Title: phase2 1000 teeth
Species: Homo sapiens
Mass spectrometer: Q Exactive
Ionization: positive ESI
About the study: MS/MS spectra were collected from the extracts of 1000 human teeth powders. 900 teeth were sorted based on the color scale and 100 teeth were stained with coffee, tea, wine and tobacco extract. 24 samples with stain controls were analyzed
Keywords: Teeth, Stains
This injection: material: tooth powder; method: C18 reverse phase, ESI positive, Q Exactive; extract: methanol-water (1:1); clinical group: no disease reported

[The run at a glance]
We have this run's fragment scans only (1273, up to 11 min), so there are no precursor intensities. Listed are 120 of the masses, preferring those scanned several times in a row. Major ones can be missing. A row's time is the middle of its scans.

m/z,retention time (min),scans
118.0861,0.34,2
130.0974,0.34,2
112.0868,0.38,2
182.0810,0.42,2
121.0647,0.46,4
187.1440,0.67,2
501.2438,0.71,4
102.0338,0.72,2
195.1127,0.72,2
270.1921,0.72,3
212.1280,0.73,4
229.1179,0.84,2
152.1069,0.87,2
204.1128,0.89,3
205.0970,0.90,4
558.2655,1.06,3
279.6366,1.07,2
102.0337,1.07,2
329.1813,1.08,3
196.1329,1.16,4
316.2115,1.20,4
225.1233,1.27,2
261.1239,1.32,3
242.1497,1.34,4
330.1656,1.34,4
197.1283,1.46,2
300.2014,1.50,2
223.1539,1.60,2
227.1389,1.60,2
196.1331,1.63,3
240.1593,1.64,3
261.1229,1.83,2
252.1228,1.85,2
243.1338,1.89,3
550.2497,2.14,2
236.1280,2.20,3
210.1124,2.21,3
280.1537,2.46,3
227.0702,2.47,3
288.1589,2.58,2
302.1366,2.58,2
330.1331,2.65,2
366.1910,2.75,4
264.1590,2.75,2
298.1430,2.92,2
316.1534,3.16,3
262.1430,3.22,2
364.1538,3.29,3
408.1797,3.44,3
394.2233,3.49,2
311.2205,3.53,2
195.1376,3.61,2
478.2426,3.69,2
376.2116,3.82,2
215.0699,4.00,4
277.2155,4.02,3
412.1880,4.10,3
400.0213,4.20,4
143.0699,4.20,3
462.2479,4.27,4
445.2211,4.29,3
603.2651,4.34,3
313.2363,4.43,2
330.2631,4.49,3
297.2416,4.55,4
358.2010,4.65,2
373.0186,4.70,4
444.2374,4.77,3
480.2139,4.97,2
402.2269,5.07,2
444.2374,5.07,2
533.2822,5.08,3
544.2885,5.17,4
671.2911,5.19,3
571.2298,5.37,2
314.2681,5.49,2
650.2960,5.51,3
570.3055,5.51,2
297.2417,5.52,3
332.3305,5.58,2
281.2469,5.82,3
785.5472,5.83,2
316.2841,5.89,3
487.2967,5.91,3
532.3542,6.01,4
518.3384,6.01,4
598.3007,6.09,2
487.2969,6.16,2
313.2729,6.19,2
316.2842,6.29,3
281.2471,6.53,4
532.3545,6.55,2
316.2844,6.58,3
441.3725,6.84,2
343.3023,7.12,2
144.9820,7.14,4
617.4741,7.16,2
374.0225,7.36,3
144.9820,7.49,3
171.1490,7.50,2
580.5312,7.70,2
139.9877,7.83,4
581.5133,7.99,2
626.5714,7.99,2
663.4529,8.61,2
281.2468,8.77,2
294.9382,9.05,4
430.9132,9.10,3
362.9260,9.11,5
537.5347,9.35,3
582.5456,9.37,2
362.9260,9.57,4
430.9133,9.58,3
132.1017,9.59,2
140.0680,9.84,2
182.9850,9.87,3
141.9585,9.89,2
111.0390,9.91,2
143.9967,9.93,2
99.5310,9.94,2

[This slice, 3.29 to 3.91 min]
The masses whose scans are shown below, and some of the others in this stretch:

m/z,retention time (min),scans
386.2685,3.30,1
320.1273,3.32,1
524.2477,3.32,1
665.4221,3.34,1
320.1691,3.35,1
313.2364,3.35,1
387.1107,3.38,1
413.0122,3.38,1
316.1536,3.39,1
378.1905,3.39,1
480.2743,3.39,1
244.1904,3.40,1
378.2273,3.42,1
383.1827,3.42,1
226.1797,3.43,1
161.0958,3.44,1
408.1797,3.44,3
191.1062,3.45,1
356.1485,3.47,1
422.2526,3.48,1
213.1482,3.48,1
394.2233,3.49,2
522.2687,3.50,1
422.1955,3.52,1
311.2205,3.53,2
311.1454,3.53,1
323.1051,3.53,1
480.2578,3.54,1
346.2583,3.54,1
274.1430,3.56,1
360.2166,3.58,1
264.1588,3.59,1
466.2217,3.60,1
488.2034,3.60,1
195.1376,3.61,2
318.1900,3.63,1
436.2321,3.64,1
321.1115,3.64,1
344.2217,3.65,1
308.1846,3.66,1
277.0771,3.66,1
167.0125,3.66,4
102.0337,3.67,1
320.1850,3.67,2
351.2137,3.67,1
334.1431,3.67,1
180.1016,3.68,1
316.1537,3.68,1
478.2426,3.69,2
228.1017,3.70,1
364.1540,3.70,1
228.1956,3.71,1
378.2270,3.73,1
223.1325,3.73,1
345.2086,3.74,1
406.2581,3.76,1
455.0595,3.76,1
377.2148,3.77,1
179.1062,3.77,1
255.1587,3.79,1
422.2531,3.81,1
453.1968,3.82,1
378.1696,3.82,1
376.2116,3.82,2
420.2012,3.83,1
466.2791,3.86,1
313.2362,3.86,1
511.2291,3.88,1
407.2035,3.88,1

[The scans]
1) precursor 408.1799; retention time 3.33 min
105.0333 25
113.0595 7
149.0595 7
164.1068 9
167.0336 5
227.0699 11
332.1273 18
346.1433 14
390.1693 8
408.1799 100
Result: Fragments: 332.1273 C21H18NO3+, 105.0333 C7H5O+. Likely formula C24H25NO5 ([M+H]+, ion C24H26NO5+). Confidence 0.98. Likely class: Benzene and substituted derivatives.

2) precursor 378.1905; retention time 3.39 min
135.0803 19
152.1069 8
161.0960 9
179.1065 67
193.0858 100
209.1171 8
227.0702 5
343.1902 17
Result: Peaks explained: 209.1171 C12H17O3+, 193.0858 C11H13O3+, 179.1065 C11H15O2+, 161.0960 C11H13O+, 152.1069 C9H14NO+, 135.0803 C9H11O+. Likely formula C20H24O6 ([M+NH4]+, ion C20H28NO6+). Confidence 0.94.
Ranked candidates for C20H24O6 [M+NH4]+: CC(C)(c1ccc(OCC(=O)O)cc1)c1ccc(OCC(O)CO)cc1 (in silico): 21% | other: 79%

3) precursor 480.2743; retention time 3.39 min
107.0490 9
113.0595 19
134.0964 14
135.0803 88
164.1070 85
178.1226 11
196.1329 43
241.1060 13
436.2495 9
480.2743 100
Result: Fragments with one fitting formula: 164.1070 C10H14NO+, 135.0803 C9H11O+, 134.0964 C9H12N+, 107.0490 C7H7O+. Tentative formulas, best first: C29H38NO5+ 0.79. The first would be C29H37NO5 as [M+H]+.

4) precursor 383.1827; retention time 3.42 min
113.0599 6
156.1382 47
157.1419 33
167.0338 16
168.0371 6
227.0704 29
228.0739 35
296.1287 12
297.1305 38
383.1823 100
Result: Fragments with one fitting formula: 156.1382 C9H18NO+, 113.0599 C6H9O2+.

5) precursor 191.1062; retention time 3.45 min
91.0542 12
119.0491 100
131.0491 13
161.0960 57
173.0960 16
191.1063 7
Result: Fragments: 173.0960 C12H13O+, 161.0960 C11H13O+, 119.0491 C8H7O+. Composition C12H15O2+; not identified further. Confidence 1.00.

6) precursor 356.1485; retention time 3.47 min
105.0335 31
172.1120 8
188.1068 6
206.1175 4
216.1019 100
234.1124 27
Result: Composition C20H22NO5+; not identified further. Confidence 1.00.

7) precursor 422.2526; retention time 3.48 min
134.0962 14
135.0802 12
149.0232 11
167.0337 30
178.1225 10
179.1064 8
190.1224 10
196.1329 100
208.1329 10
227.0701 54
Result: Best ion formula, uncertain: C23H36NO6+. Confidence 0.55.

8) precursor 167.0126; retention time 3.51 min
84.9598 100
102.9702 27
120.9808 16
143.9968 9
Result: Likely inorganic or metal-containing ion. Confidence 0.80.

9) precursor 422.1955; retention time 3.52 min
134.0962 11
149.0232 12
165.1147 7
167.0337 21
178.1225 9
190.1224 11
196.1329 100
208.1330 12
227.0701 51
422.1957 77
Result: Peaks explained: 227.0701 C14H11O3+, 208.1330 C12H18NO2+, 196.1329 C11H18NO2+, 167.0337 C8H7O4+, 149.0232 C8H5O3+, 134.0962 C9H12N+. Best ion formula, uncertain: C25H28NO5+. Confidence 0.55.

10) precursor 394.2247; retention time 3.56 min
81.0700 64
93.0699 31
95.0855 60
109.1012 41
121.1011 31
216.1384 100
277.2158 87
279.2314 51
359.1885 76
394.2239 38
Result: Peaks explained: 359.1885 C18H31O5S+, 216.1384 C14H18NO+, 109.1012 C8H13+, 95.0855 C7H11+, 93.0699 C7H9+, 81.0700 C6H9+. Composition C18H36NO6S+; not identified further. Confidence 0.97.

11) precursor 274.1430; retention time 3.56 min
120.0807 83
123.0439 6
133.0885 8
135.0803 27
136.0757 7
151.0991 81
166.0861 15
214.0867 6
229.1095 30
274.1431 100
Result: Likely formula C16H19NO3 ([M+H]+, ion C16H20NO3+). Confidence 0.98.

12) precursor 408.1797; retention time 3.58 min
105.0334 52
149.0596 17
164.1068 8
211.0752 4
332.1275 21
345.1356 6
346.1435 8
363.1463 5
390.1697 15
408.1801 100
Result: Likely formula C24H25NO5 ([M+H]+, ion C24H26NO5+). Confidence 0.98. Likely class: Benzene and substituted derivatives.

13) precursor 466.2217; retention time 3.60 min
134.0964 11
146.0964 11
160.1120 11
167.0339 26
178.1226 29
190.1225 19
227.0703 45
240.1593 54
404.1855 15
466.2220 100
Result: Assigned ions: 404.1855 C25H26NO4+, 240.1593 C13H22NO3+, 227.0703 C14H11O3+, 190.1225 C12H16NO+, 178.1226 C11H16NO+, 167.0339 C8H7O4+. Best ion formula, uncertain: C27H32NO6+. Confidence 0.89.

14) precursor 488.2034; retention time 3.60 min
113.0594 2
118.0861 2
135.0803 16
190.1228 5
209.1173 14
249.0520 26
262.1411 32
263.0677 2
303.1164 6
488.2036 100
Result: Fragments with one fitting formula: 135.0803 C9H11O+, 118.0861 C5H12NO2+.

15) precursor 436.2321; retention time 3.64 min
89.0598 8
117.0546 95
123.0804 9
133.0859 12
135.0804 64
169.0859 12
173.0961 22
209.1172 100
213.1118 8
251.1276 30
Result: Likely formula C23H30O7 ([M+NH4]+, ion C23H34NO7+). Confidence 0.97.
Ranked candidates for C23H30O7 [M+NH4]+: CC(=O)OCC(O)COc1ccc(C(C)(C)c2ccc(OCC(O)CO)cc2)cc1 (in silico): 12% | other: 88%

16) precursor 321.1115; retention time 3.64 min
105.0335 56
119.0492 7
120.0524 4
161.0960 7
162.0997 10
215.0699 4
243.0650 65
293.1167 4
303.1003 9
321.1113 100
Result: Losses from the precursor: H2O to 303.1003, C6H6 to 243.0650. Likely formula C20H16O4 ([M+H]+, ion C20H17O4+). Confidence 0.87.

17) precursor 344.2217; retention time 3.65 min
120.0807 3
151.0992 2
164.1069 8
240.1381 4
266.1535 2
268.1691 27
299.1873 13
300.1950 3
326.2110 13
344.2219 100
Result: Likely formula C21H29NO3 ([M+H]+, ion C21H30NO3+). Confidence 0.98.

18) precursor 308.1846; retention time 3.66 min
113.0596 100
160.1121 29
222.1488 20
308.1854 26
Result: Assigned ions: 222.1488 C13H20NO2+, 160.1121 C11H14N+, 113.0596 C6H9O2+. Best ion formula, uncertain: C17H26NO4+. Confidence 0.74.

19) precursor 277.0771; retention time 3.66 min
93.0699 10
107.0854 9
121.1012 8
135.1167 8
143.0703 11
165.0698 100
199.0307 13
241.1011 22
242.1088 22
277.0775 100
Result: Losses from the precursor: HCl to 241.1011, C6H6 to 199.0307. Tentatively (2-Chlorophenyl)diphenylmethanol, OC(c1ccccc1)(c1ccccc1)c1ccccc1Cl (C19H15ClO, [M+H-H2O]+). Confidence 0.65.
Ranked candidates for C19H15ClO [M+H-H2O]+: (2-Chlorophenyl)diphenylmethanol, OC(c1ccccc1)(c1ccccc1)c1ccccc1Cl: 65% | (4-chlorophenyl)-diphenylmethanol, OC(c1ccccc1)(c1ccccc1)c1ccc(Cl)cc1: 3% | other: 32%

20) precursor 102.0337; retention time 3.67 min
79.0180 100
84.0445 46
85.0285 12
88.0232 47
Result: Best ion formula, uncertain: C7H4N+. Another ion of the same compound would help confirm this. Much of the strong signal is not assigned to this ion.

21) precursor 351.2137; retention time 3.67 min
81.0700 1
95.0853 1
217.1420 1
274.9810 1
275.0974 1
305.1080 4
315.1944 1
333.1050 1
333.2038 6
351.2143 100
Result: Losses from the precursor: H2O to 333.2038. Fragment formulas: 333.2038 C18H30NaO4+, 95.0853 C7H11+, 81.0700 C6H9+. Best ion formula, uncertain: C18H32NaO5+. Confidence 0.82.

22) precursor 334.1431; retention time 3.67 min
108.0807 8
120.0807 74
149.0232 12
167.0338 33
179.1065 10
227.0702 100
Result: Fragment formulas: 227.0702 C14H11O3+, 179.1065 C11H15O2+, 149.0232 C8H5O3+, 120.0807 C8H10N+, 108.0807 C7H10N+. Likely formula C21H19NO3 ([M+H]+, ion C21H20NO3+). Confidence 0.86.
Ranked candidates for C21H19NO3 [M+H]+: CC(=O)NC(Cc1ccccc1)C(=O)Oc1ccc2ccccc2c1: 42% | 2-hydroxy-4-[3-[(3-methylanilino)methyl]phenyl]benzoic acid, Cc1cccc(NCc2cccc(-c3ccc(C(=O)O)c(O)c3)c2)c1: 6% | other: 52%

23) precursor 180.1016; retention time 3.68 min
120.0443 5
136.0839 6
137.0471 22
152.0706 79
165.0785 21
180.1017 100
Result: Losses from the precursor: C2H4 to 152.0706. Tentatively ethyl 4-(methylamino)benzoate, CCOC(=O)c1ccc(NC)cc1 (C10H13NO2, [M+H]+). Confidence 0.54. Likely class: Benzene and substituted derivatives.
Ranked candidates for C10H13NO2 [M+H]+: ethyl 4-(methylamino)benzoate, CCOC(=O)c1ccc(NC)cc1: 54% | other: 46%

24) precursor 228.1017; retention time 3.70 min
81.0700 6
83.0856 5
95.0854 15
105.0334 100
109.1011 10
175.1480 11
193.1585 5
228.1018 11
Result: Composition C14H14NO2+; not identified further. Confidence 0.94.

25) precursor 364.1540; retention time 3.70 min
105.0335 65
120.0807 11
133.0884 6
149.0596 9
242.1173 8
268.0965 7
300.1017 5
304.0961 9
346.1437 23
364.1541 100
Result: Fragment formulas: 346.1437 C22H20NO3+, 149.0596 C9H9O2+, 120.0807 C8H10N+, 105.0335 C7H5O+. Composition C22H22NO4+; not identified further. Confidence 0.99.

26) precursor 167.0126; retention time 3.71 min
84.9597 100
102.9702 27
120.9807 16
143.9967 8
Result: Likely inorganic or metal-containing ion. Confidence 0.80.

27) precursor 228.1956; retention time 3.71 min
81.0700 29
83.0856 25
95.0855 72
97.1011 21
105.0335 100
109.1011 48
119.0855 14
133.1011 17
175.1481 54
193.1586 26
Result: Losses from the precursor: H2O + NH3 to 193.1586. Fragment formulas: 175.1481 C13H19+, 109.1011 C8H13+, 95.0855 C7H11+, 81.0700 C6H9+. Composition C13H26NO2+; not identified further. Confidence 1.00. Likely class: Fatty Acyls.

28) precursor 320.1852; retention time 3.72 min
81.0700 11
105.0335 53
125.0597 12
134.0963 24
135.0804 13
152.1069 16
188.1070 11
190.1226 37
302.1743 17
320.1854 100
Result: Composition C18H26NO4+; not identified further. Confidence 0.96.

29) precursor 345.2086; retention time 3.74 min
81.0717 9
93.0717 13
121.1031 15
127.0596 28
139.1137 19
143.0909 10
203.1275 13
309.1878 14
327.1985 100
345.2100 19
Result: Losses from the precursor: H2O to 327.1985, 2 H2O to 309.1878. Tentative formulas, best first: C18H33O4S+ 0.15.

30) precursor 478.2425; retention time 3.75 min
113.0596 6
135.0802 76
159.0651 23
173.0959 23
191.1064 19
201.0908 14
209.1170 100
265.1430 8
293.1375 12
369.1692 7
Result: Assigned product ions: 209.1170 C12H17O3+, 173.0959 C12H13O+, 159.0651 C7H11O4+, 135.0802 C9H11O+. Likely formula C25H32O8 ([M+NH4]+, ion C25H36NO8+). Confidence 1.00.

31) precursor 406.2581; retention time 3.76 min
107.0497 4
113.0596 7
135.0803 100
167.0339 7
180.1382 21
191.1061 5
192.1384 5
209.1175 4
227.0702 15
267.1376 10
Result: Best ion formula, uncertain: C23H36NO5+. Confidence 0.80.

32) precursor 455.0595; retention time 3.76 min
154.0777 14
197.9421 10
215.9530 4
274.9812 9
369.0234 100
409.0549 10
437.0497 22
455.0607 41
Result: Losses from the precursor: H2O to 437.0497. Tentative formulas, best first: C22H20BrN2O4+ 0.30.

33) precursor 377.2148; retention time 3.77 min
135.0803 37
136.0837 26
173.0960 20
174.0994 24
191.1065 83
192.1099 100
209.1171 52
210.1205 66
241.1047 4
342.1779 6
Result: Composition C21H30NO5+; not identified further. The selected precursor is its M+1 isotope peak.

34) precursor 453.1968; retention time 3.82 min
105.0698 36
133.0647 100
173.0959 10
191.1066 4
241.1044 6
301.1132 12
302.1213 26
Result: Fragments with one fitting formula: 105.0698 C8H9+. Tentative formulas, best first: C20H29N4O8+ 0.23.

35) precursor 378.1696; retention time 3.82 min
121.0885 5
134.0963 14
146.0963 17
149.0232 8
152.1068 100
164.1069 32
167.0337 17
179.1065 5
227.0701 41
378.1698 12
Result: Fragments: 227.0701 C14H11O3+, 152.1068 C9H14NO+. Best ion formula, uncertain: C23H24NO4+. Confidence 0.65.

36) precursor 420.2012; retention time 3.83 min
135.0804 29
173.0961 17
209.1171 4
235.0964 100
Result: Likely formula C22H26O7 ([M+NH4]+, ion C22H30NO7+). Confidence 0.97. Likely class: Benzene and substituted derivatives.
Ranked candidates for C22H26O7 [M+NH4]+: CC(C)(c1ccc(OCC(O)CO)cc1)c1ccc(OCC2COC(=O)O2)cc1 (in silico): 21% | other: 79%

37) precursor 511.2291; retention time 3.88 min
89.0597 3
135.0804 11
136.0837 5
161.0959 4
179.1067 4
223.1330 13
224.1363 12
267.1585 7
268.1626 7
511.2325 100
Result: Likely formula C27H36O8 ([M+Na]+, ion C27H36NaO8+). Confidence 0.87. Likely class: Benzene and substituted derivatives. Another ion of the same compound would help confirm this.

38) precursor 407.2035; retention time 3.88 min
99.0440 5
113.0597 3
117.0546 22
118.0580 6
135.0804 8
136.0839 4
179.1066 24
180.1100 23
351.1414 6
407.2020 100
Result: Likely formula C20H32O7 ([M+Na]+, ion C20H32NaO7+). Another ion of the same compound would help confirm this. Confidence 0.90.

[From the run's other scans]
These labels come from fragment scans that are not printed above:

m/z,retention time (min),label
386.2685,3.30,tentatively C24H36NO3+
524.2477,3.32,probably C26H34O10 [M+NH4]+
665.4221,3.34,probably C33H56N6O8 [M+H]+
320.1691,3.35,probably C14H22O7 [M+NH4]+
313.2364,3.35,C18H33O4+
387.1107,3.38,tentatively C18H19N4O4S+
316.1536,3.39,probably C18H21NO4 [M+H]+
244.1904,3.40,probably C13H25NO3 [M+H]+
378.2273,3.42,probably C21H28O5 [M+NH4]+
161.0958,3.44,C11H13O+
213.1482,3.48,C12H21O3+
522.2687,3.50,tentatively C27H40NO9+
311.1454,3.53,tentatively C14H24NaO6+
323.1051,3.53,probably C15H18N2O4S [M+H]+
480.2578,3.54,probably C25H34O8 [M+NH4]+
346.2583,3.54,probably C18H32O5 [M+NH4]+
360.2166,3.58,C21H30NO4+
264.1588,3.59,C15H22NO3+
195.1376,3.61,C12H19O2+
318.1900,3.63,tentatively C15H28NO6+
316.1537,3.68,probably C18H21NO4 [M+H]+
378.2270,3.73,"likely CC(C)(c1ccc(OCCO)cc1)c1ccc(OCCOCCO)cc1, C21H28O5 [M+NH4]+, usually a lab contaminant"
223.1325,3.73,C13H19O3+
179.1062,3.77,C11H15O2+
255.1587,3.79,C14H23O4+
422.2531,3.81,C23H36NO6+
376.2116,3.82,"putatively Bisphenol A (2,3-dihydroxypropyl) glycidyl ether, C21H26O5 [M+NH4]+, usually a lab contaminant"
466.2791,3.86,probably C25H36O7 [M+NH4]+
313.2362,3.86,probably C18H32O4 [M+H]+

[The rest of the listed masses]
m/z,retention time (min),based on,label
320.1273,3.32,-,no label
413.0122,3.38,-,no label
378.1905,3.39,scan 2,probably C20H24O6 [M+NH4]+
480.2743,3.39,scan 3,no label
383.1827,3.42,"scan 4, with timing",probably [M+Na]+ of the molecule that gives 378.2273 (C21H28O5)
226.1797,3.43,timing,probably [M+H-H2O]+ of the molecule that gives 244.1904 (C13H25NO3)
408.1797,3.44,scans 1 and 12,probably C24H25NO5 [M+H]+
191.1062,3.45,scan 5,C12H15O2+
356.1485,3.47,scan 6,C20H22NO5+
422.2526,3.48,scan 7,tentatively C23H36NO6+
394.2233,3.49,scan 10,C18H36NO6S+
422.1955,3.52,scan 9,tentatively C25H28NO5+
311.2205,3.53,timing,probably [M+H-H2O]+ of the molecule that gives 346.2583 (C18H32O5)
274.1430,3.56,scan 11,probably C16H19NO3 [M+H]+
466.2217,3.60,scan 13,tentatively C27H32NO6+
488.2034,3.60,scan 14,no label
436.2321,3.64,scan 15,probably C23H30O7 [M+NH4]+
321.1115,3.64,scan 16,probably C20H16O4 [M+H]+
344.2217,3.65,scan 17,probably C21H29NO3 [M+H]+
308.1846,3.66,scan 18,tentatively C17H26NO4+
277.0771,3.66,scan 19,"tentatively (2-Chlorophenyl)diphenylmethanol, C19H15ClO [M+H-H2O]+"
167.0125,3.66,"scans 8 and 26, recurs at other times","probably an inorganic or metal-containing ion (perhaps background, or a peak's tail)"
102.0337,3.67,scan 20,tentatively C7H4N+ (the spectrum may be mixed)
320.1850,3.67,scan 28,C18H26NO4+
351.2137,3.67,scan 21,tentatively C18H32NaO5+
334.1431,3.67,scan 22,probably C21H19NO3 [M+H]+
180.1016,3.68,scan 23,"tentatively ethyl 4-(methylamino)benzoate, C10H13NO2 [M+H]+"
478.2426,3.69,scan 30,probably C25H32O8 [M+NH4]+
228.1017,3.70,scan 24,C14H14NO2+
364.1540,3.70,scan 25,C22H22NO4+
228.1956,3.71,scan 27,C13H26NO2+
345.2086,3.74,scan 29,no label
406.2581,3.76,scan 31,tentatively C23H36NO5+
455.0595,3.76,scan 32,no label
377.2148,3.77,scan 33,perhaps an isotope peak of C21H30NO5+
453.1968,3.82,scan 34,no label
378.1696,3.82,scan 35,tentatively C23H24NO4+
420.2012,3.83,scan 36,probably C22H26O7 [M+NH4]+
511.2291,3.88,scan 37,probably C27H36O8 [M+Na]+
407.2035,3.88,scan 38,probably C20H32O7 [M+Na]+

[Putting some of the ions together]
- At 3.40 min, 2 masses probably come from one molecule, C13H25NO3: 244.1904 [M+H]+ and 226.1797 [M+H-H2O]+.
- At 3.42 min, 2 masses probably come from one molecule, C21H28O5: 378.2273 [M+NH4]+ and 383.1827 [M+Na]+.
- At 3.54 min, 2 masses probably come from one molecule, C18H32O5: 346.2583 [M+NH4]+ and 311.2205 [M+H-H2O]+.